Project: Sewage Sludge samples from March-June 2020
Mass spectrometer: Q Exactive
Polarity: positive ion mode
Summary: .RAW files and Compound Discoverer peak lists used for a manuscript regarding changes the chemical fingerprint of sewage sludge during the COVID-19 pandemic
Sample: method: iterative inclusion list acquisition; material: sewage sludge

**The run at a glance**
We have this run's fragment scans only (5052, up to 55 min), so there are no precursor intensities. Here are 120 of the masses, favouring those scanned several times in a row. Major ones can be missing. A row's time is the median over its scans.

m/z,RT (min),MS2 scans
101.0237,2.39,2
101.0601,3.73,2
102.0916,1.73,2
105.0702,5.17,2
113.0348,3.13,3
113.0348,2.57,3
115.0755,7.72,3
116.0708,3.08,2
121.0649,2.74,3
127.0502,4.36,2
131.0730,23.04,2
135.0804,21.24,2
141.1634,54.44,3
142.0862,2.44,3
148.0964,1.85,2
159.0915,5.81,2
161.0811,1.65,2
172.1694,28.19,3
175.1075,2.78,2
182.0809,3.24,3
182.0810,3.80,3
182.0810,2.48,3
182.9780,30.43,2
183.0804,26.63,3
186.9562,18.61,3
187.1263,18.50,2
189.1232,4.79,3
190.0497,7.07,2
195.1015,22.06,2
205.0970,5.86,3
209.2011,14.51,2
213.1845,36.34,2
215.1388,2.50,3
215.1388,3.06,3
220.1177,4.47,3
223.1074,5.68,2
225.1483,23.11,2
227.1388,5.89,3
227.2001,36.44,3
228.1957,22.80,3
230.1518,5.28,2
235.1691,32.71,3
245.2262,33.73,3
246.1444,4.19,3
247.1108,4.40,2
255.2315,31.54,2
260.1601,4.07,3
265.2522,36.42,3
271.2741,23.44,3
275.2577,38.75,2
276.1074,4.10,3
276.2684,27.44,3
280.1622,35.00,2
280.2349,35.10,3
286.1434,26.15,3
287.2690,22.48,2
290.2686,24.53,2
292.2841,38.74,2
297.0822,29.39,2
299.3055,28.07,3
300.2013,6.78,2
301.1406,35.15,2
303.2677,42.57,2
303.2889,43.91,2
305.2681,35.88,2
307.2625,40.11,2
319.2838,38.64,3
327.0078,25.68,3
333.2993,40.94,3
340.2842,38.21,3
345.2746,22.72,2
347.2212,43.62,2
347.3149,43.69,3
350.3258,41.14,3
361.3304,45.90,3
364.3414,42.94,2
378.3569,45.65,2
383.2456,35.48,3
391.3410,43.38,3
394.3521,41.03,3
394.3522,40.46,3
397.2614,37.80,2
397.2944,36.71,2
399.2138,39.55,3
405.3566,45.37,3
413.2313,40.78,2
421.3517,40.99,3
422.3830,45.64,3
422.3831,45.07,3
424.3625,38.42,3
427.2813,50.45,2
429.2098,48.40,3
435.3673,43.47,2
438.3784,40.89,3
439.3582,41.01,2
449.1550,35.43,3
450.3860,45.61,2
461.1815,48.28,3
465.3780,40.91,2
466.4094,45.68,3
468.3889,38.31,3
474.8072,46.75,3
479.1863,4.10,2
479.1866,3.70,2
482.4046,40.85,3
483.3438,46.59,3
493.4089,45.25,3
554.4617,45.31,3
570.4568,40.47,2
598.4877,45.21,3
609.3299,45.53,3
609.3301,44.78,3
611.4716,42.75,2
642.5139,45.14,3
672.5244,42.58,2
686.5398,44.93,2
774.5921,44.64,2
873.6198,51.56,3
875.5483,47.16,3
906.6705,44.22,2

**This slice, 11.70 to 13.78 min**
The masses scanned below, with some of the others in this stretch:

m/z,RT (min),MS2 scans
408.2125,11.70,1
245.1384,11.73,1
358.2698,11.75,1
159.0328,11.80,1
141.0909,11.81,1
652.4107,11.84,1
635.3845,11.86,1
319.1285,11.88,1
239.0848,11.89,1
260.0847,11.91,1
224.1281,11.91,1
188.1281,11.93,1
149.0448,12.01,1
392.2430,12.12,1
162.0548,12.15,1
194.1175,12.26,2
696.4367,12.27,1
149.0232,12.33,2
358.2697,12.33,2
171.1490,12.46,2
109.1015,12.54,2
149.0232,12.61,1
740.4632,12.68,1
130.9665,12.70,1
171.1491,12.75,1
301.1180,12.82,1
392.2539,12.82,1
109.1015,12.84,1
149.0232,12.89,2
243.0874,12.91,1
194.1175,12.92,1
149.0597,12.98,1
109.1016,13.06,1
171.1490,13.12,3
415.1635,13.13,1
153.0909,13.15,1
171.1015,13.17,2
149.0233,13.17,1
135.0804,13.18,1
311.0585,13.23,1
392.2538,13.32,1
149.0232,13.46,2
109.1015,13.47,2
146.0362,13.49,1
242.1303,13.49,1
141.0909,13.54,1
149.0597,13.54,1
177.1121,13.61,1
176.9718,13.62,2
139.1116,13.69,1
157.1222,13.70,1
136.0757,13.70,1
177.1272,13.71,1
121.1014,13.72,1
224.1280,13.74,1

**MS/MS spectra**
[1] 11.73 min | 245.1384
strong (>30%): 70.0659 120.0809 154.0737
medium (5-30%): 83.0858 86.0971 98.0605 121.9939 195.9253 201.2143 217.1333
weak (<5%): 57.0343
Small ions: 120.0809 C8H10N+, 98.0605 C5H8NO+, 86.0971 C5H12N+, 83.0858 C6H11+. Commonly read as 120.0809 (phenylalanine immonium), 86.0971 (leucine or isoleucine immonium), though other structures fit.

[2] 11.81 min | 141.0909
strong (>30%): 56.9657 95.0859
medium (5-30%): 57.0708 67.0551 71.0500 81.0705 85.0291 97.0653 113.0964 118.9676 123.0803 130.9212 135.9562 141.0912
The ion is C8H13O2+.
Structure candidates, most likely first:
  5-Oxooctanoic acid, CCCC(=O)CCCC(=O)O as [M+H-H2O]+ (9%)
  4-methyl-5-propyl-3H-furan-2-one, CCCC1=C(C)CC(=O)O1 as [M+H]+ (4%)
  2,2,4,4-Tetramethylcyclobutanedione, CC1(C)C(=O)C(C)(C)C1=O as [M+H]+ (4%)
  not listed (83%)
Annotated peaks:
  141.0912 precursor
  123.0803 C8H11O+ (H2O lost)
  113.0964 C7H13O+ (CO lost)
  97.0653 C6H9O+ (C2H4O lost)
  95.0859 C7H11+ (CH2O2 lost)
  85.0291 C4H5O2+ (C4H8 lost)
  81.0705 C6H9+ (C2H4O2 lost)
  71.0500 C4H7O+ (C4H6O lost)
  67.0551 C5H7+ (C3H6O2 lost)
  57.0708 C4H9+ (C4H4O2 lost)

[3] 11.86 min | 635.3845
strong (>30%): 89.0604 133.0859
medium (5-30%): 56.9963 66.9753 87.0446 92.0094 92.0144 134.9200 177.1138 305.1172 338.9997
[M+H]+ of C28H58O15, probably HO-PEG14-OH, OCCOCCOCCOCCOCCOCCOCCOCCOCCOCCOCCOCCOCCOCCO.
Structure candidates for C28H58O15 [M+H]+, most likely first:
  HO-PEG14-OH, OCCOCCOCCOCCOCCOCCOCCOCCOCCOCCOCCOCCOCCOCCO (81%)
  not listed (19%)
Annotated peaks:
  133.0859 C6H13O3+ (*CCOCCOCCO)
  89.0604 C4H9O2+ (*CCOCCO)
  87.0446 C4H7O2+

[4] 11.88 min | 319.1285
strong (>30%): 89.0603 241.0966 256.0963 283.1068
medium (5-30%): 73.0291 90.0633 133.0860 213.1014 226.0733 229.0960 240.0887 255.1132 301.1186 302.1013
The ion is C16H19N2O5+. A better scan would help confirm this.

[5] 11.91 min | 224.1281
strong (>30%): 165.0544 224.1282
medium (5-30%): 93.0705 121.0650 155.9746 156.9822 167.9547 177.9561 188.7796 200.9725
Best ion formula, uncertain: C12H18NO3+.

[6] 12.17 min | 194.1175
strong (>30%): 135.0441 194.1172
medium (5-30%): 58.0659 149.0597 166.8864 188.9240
Ion C11H16NO2+, likely [M+H]+ of C11H15NO2; structure open.
Structure candidates for C11H15NO2 [M+H]+, most likely first:
  1,3-Benzodioxolylbutanamine, CCC(N)Cc1ccc2c(c1)OCO2 (7%)
  CNC(C)Cc1cccc(C(=O)O)c1 (in silico) (6%)
  not listed (87%)
Annotated peaks:
  194.1172 precursor
  149.0597 C9H9O2+ (C2H7N lost)
  135.0441 C8H7O2+ (C3H9N lost)
  58.0659 C3H8N+ (C8H8O2 lost)

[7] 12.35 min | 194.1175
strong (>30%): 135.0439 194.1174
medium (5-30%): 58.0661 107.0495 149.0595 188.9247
Ion C11H16NO2+, likely [M+H]+ of C11H15NO2; structure open.
Structure candidates for C11H15NO2 [M+H]+, most likely first:
  Butyl 4-aminobenzoate, CCCCOC(=O)c1ccc(N)cc1 (27%)
  not listed (73%)
Annotated peaks:
  194.1174 precursor
  149.0595 C9H9O2+ (C2H7N lost)
  135.0439 C8H7O2+ (C3H9N lost)
  107.0495 C7H7O+ (C4H9NO lost)
  58.0661 C3H8N+ (C8H8O2 lost)

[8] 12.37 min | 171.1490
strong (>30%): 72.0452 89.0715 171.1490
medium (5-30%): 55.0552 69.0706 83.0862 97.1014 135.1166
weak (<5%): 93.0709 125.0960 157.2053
Ion C9H19N2O+, likely [M+H]+ of C9H18N2O; structure open.
Structure candidates for C9H18N2O [M+H]+, most likely first:
  3-Cyclohexyl-1,1-dimethylurea, CN(C)C(=O)NC1CCCCC1 (49%)
  not listed (51%)
Annotated peaks:
  171.1490 precursor
  125.0960 C8H13O+ (CH6N2 lost)
  97.1014 C7H13+ (C2H6N2O lost)
  93.0709 C7H9+
  89.0715 C3H9N2O+ (C6H10 lost)
  83.0862 C6H11+ (C3H8N2O lost)
  72.0452 C3H6NO+ (C6H13N lost)
  69.0706 C5H9+ (C4H10N2O lost)
  55.0552 C4H7+ (C5H12N2O lost)

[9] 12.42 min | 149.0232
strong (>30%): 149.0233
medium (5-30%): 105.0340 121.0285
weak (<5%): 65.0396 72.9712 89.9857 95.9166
The ion is C8H5O3+.
Annotated peaks:
  149.0233 precursor
  121.0285 C7H5O2+ (CO lost)
  105.0340 C7H5O+ (CO2 lost)
  65.0396 C5H5+ (C3O3 lost)

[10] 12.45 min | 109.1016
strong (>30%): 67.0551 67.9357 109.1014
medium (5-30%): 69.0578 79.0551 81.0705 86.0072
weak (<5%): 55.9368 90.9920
The ion is C8H13+.
Annotated peaks:
  109.1014 precursor
  81.0705 C6H9+ (C2H4 lost)
  79.0551 C6H7+ (C2H6 lost)
  67.0551 C5H7+ (C3H6 lost)

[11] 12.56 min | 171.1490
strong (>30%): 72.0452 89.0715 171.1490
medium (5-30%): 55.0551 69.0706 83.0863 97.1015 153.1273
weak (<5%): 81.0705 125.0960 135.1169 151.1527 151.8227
Ion C9H19N2O+, likely [M+H]+ of C9H18N2O; structure open.
Structure candidates for C9H18N2O [M+H]+, most likely first:
  3-Cyclohexyl-1,1-dimethylurea, CN(C)C(=O)NC1CCCCC1 (49%)
  not listed (51%)
Annotated peaks:
  171.1490 precursor
  125.0960 C8H13O+ (CH6N2 lost)
  97.1015 C7H13+ (C2H6N2O lost)
  89.0715 C3H9N2O+ (C6H10 lost)
  83.0863 C6H11+ (C3H8N2O lost)
  81.0705 C6H9+ (C3H10N2O lost)
  72.0452 C3H6NO+ (C6H13N lost)
  69.0706 C5H9+ (C4H10N2O lost)
  55.0551 C4H7+ (C5H12N2O lost)

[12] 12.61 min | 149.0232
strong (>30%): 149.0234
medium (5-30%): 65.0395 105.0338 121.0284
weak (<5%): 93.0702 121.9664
The ion is C8H5O3+.
Annotated peaks:
  149.0234 precursor
  121.0284 C7H5O2+ (CO lost)
  105.0338 C7H5O+ (CO2 lost)
  65.0395 C5H5+ (C3O3 lost)

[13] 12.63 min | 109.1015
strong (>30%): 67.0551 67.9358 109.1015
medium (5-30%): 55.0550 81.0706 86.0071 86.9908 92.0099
The ion is C8H13+.
Annotated peaks:
  109.1015 precursor
  81.0706 C6H9+ (C2H4 lost)
  67.0551 C5H7+ (C3H6 lost)
  55.0550 C4H7+ (C4H6 lost)

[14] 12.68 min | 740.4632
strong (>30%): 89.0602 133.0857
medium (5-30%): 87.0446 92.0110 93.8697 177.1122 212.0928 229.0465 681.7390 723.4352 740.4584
[M+NH4]+ of C32H66O17, probably HO-PEG16-OH, OCCOCCOCCOCCOCCOCCOCCOCCOCCOCCOCCOCCOCCOCCOCCOCCO.
Structure candidates for C32H66O17 [M+NH4]+, most likely first:
  HO-PEG16-OH, OCCOCCOCCOCCOCCOCCOCCOCCOCCOCCOCCOCCOCCOCCOCCOCCO (81%)
  not listed (19%)
Annotated peaks:
  740.4584 precursor
  212.0928 C10H14NO4+
  177.1122 C8H17O4+ (*CCOCCOCCOCCO)
  133.0857 C6H13O3+ (*CCOCCOCCO)
  89.0602 C4H9O2+ (*CCOCCO)
  87.0446 C4H7O2+

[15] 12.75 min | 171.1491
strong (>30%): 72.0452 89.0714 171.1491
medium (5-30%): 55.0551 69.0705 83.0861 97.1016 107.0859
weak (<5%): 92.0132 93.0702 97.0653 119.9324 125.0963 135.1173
Ion C9H19N2O+, likely [M+H]+ of C9H18N2O; structure open.
Structure candidates for C9H18N2O [M+H]+, most likely first:
  3-Cyclohexyl-1,1-dimethylurea, CN(C)C(=O)NC1CCCCC1 (49%)
  not listed (51%)
Annotated peaks:
  171.1491 precursor
  125.0963 C8H13O+ (CH6N2 lost)
  107.0859 C8H11+
  97.1016 C7H13+ (C2H6N2O lost)
  97.0653 C6H9O+ (C3H10N2 lost)
  93.0702 C7H9+
  89.0714 C3H9N2O+ (C6H10 lost)
  83.0861 C6H11+ (C3H8N2O lost)
  72.0452 C3H6NO+ (C6H13N lost)
  69.0705 C5H9+ (C4H10N2O lost)
  55.0551 C4H7+ (C5H12N2O lost)

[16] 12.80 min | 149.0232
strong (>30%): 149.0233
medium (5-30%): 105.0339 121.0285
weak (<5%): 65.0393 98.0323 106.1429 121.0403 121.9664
The ion is C8H5O3+.
Annotated peaks:
  149.0233 precursor
  121.0285 C7H5O2+ (CO lost)
  105.0339 C7H5O+ (CO2 lost)
  65.0393 C5H5+ (C3O3 lost)

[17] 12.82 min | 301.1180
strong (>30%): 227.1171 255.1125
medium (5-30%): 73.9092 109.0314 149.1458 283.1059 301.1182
Ion C16H17N2O4+, likely [M+H]+ of C16H16N2O4; structure open.

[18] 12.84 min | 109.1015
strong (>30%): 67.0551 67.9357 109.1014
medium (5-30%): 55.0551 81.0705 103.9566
The ion is C8H13+.
Annotated peaks:
  109.1014 precursor
  81.0705 C6H9+ (C2H4 lost)
  67.0551 C5H7+ (C3H6 lost)
  55.0551 C4H7+ (C4H6 lost)

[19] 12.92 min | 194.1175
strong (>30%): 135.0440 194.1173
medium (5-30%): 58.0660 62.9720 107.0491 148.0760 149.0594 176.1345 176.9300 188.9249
The ion is C11H16NO2+.
Structure candidates for C11H15NO2 [M+H]+, most likely first:
  3,4-Methylenedioxy-N-methylamphetamine (MDMA), CNC(C)Cc1ccc2c(c1)OCO2 (40%)
  1,3-Benzodioxolylbutanamine, CCC(N)Cc1ccc2c(c1)OCO2 (7%)
  Lobivine, CN(C)CCc1ccc2c(c1)OCO2 (6%)
  3,4-Methylenedioxyphentermine, CC(C)(N)Cc1ccc2c(c1)OCO2 (4%)
  not listed (43%)
Annotated peaks:
  194.1173 precursor
  149.0594 C9H9O2+ (C2H7N lost)
  148.0760 C9H10NO+ (C2H6O lost)
  135.0440 C8H7O2+ (C3H9N lost)
  107.0491 C7H7O+ (C4H9NO lost)
  58.0660 C3H8N+ (C8H8O2 lost)

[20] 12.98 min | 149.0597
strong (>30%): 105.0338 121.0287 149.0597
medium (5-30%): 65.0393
Ion C9H9O2+, likely [M+H]+ of C9H8O2; structure open.
Structure candidates, most likely first:
  Vinyl benzoate, C=COC(=O)c1ccccc1 as [M+H]+ (26%)
  CC1OC1c1ccc2c(c1)O2 as [M+H]+ (4%)
  6,7-didehydro-3,4-dihydro-2H-benzo[b][1,4]dioxepine, c1ccc2c(c#1)OCCCO2 as [M+H]+ (4%)
  2-Ethoxybenzoic acid, CCOc1ccccc1C(=O)O as [M+H-H2O]+ (4%)
  not listed (62%)
Annotated peaks:
  149.0597 precursor
  121.0287 C7H5O2+ (C2H4 lost)
  105.0338 C7H5O+ (C2H4O lost)
  65.0393 C5H5+ (C4H4O2 lost)

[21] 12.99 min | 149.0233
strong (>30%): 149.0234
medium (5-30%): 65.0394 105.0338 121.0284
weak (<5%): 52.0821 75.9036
The ion is C8H5O3+.
Annotated peaks:
  149.0234 precursor
  121.0284 C7H5O2+ (CO lost)
  105.0338 C7H5O+ (CO2 lost)
  65.0394 C5H5+ (C3O3 lost)

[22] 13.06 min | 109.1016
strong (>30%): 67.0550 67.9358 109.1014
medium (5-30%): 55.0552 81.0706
The ion is C8H13+.
Annotated peaks:
  109.1014 precursor
  81.0706 C6H9+ (C2H4 lost)
  67.0550 C5H7+ (C3H6 lost)
  55.0552 C4H7+ (C4H6 lost)

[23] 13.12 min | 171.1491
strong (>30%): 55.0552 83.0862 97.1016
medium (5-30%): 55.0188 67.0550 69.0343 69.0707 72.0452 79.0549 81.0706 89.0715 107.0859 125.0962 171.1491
The ion is C9H19N2O+.
Annotated peaks:
  171.1491 precursor
  125.0962 C8H13O+ (CH6N2 lost)
  107.0859 C8H11+
  97.1016 C7H13+ (C2H6N2O lost)
  89.0715 C3H9N2O+ (C6H10 lost)
  83.0862 C6H11+ (C3H8N2O lost)
  81.0706 C6H9+ (C3H10N2O lost)
  79.0549 C6H7+
  72.0452 C3H6NO+ (C6H13N lost)
  69.0707 C5H9+ (C4H10N2O lost)
  69.0343 C4H5O+ (C5H14N2 lost)
  67.0550 C5H7+ (C4H12N2O lost)
  55.0552 C4H7+ (C5H12N2O lost)
  55.0188 C3H3O+ (C6H16N2 lost)

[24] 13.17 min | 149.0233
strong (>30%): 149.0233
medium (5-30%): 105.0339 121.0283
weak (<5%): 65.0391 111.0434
The ion is C8H5O3+.
Annotated peaks:
  149.0233 precursor
  121.0283 C7H5O2+ (CO lost)
  105.0339 C7H5O+ (CO2 lost)
  65.0391 C5H5+ (C3O3 lost)

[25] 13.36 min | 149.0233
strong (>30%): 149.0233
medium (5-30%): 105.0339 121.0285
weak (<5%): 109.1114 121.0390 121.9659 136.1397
The ion is C8H5O3+.
Annotated peaks:
  149.0233 precursor
  121.0285 C7H5O2+ (CO lost)
  105.0339 C7H5O+ (CO2 lost)

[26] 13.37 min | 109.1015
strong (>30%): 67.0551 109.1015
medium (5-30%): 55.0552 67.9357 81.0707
The ion is C8H13+.
Annotated peaks:
  109.1015 precursor
  81.0707 C6H9+ (C2H4 lost)
  67.0551 C5H7+ (C3H6 lost)
  55.0552 C4H7+ (C4H6 lost)

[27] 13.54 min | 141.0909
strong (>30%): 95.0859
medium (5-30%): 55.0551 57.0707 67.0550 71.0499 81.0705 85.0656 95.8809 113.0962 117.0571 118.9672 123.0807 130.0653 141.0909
The ion is C8H13O2+.
Structure candidates for C8H14O3 [M+H-H2O]+, most likely first:
  4-keto-n-caprylic acid, CCCCC(=O)CCC(=O)O (32%)
  not listed (68%)
Annotated peaks:
  141.0909 precursor
  123.0807 C8H11O+ (H2O lost)
  113.0962 C7H13O+ (CO lost)
  95.0859 C7H11+ (CH2O2 lost)
  85.0656 C5H9O+ (C3H4O lost)
  81.0705 C6H9+ (C2H4O2 lost)
  71.0499 C4H7O+ (C4H6O lost)
  67.0550 C5H7+ (C3H6O2 lost)
  57.0707 C4H9+ (C4H4O2 lost)
  55.0551 C4H7+ (C4H6O2 lost)

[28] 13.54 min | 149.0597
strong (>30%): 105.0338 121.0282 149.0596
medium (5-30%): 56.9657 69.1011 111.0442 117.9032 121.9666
The ion is C9H9O2+.
Annotated peaks:
  149.0596 precursor
  121.0282 C7H5O2+ (C2H4 lost)
  111.0442 C6H7O2+ (C3H2 lost)
  105.0338 C7H5O+ (C2H4O lost)

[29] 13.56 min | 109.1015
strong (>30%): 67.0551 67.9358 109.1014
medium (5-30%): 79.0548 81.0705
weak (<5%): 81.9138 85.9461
The ion is C8H13+.
Annotated peaks:
  109.1014 precursor
  81.0705 C6H9+ (C2H4 lost)
  79.0548 C6H7+ (C2H6 lost)
  67.0551 C5H7+ (C3H6 lost)

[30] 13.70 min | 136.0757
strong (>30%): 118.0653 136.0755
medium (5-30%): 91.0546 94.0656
The ion is C8H10NO+.
Annotated peaks:
  136.0755 precursor
  118.0653 C8H8N+ (H2O lost)
  94.0656 C6H8N+ (C2H2O lost)
  91.0546 C7H7+ (CH3NO lost)

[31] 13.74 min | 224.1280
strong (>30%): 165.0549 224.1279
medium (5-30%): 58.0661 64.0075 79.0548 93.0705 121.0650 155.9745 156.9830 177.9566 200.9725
Best ion formula, uncertain: C12H18NO3+.
Annotated peaks:
  224.1279 precursor
  165.0549 C9H9O3+ (C3H9N lost)
  121.0650 C8H9O+ (C4H9NO2 lost)
  93.0705 C7H9+ (C5H9NO3 lost)
  79.0548 C6H7+ (C6H11NO3 lost)
  58.0661 C3H8N+ (C9H10O3 lost)

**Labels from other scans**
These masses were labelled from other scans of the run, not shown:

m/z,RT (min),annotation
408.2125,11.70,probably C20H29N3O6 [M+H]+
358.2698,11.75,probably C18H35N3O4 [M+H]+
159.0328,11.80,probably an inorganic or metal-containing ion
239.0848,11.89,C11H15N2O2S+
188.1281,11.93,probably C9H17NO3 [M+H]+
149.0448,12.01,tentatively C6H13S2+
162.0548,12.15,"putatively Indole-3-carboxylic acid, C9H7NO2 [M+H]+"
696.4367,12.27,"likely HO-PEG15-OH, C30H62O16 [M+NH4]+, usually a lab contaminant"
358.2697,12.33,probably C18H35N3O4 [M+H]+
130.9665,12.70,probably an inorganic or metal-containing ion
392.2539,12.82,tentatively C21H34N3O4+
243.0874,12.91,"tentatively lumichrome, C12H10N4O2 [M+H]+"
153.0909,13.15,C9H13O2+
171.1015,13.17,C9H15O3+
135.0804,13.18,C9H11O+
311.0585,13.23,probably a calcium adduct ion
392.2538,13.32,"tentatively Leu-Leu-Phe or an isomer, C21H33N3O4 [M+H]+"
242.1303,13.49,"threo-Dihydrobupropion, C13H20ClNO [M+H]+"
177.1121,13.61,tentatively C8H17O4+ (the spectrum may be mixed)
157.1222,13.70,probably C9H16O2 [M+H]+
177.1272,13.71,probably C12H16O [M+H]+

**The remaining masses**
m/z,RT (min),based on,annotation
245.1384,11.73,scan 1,unknown
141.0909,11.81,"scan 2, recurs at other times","C8H13O2+ (perhaps background, or a peak's tail)"
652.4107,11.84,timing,"probably [M+NH4]+ of the molecule that gives 635.3845 (likely HO-PEG14-OH), usually a lab contaminant"
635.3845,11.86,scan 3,"likely HO-PEG14-OH, C28H58O15 [M+H]+, usually a lab contaminant"
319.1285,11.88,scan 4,probably C16H19N2O5+
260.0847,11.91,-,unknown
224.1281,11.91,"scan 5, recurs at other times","tentatively C12H18NO3+ (perhaps background, or a peak's tail)"
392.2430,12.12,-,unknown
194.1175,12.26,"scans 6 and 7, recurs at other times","probably C11H15NO2 [M+H]+ (perhaps background, or a peak's tail)"
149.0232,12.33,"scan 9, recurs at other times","C8H5O3+ (perhaps background, or a peak's tail)"
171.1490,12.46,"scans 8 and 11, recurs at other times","probably C9H18N2O [M+H]+ (perhaps background, or a peak's tail)"
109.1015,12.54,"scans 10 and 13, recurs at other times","C8H13+ (perhaps background, or a peak's tail)"
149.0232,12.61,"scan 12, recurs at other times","C8H5O3+ (perhaps background, or a peak's tail)"
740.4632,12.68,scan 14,"likely HO-PEG16-OH, C32H66O17 [M+NH4]+, usually a lab contaminant"
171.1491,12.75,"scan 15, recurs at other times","probably C9H18N2O [M+H]+ (perhaps background, or a peak's tail)"
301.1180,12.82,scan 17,probably C16H16N2O4 [M+H]+
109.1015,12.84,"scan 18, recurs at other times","C8H13+ (perhaps background, or a peak's tail)"
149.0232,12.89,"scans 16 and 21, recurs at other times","C8H5O3+ (perhaps background, or a peak's tail)"
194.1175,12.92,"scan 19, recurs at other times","C11H16NO2+ (perhaps background, or a peak's tail)"
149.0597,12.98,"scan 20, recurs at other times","probably C9H8O2 [M+H]+ (perhaps background, or a peak's tail)"
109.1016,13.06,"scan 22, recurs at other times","C8H13+ (perhaps background, or a peak's tail)"
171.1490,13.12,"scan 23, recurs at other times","C9H19N2O+ (perhaps background, or a peak's tail)"
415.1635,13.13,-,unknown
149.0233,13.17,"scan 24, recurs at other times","C8H5O3+ (perhaps background, or a peak's tail)"
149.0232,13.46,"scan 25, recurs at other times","C8H5O3+ (perhaps background, or a peak's tail)"
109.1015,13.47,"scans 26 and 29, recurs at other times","C8H13+ (perhaps background, or a peak's tail)"
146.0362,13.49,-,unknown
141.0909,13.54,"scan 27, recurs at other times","C8H13O2+ (perhaps background, or a peak's tail)"
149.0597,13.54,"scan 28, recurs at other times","C9H9O2+ (perhaps background, or a peak's tail)"
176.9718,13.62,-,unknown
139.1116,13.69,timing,probably [M+H-H2O]+ of the molecule that gives 157.1222 (C9H16O2)
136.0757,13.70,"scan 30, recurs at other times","C8H10NO+ (perhaps background, or a peak's tail)"
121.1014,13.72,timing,probably [M+H-2H2O]+ of the molecule that gives 157.1222 (C9H16O2)
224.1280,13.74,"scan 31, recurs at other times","tentatively C12H18NO3+ (perhaps background, or a peak's tail)"

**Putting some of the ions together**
- At 11.86 min, 2 masses probably come from one molecule, likely HO-PEG14-OH (C28H58O15), usually a lab contaminant: 635.3845 [M+H]+ and 652.4107 [M+NH4]+.
- At 13.70 min, 3 masses probably come from one molecule, C9H16O2: 157.1222 [M+H]+, 139.1116 [M+H-H2O]+ and 121.1014 [M+H-2H2O]+.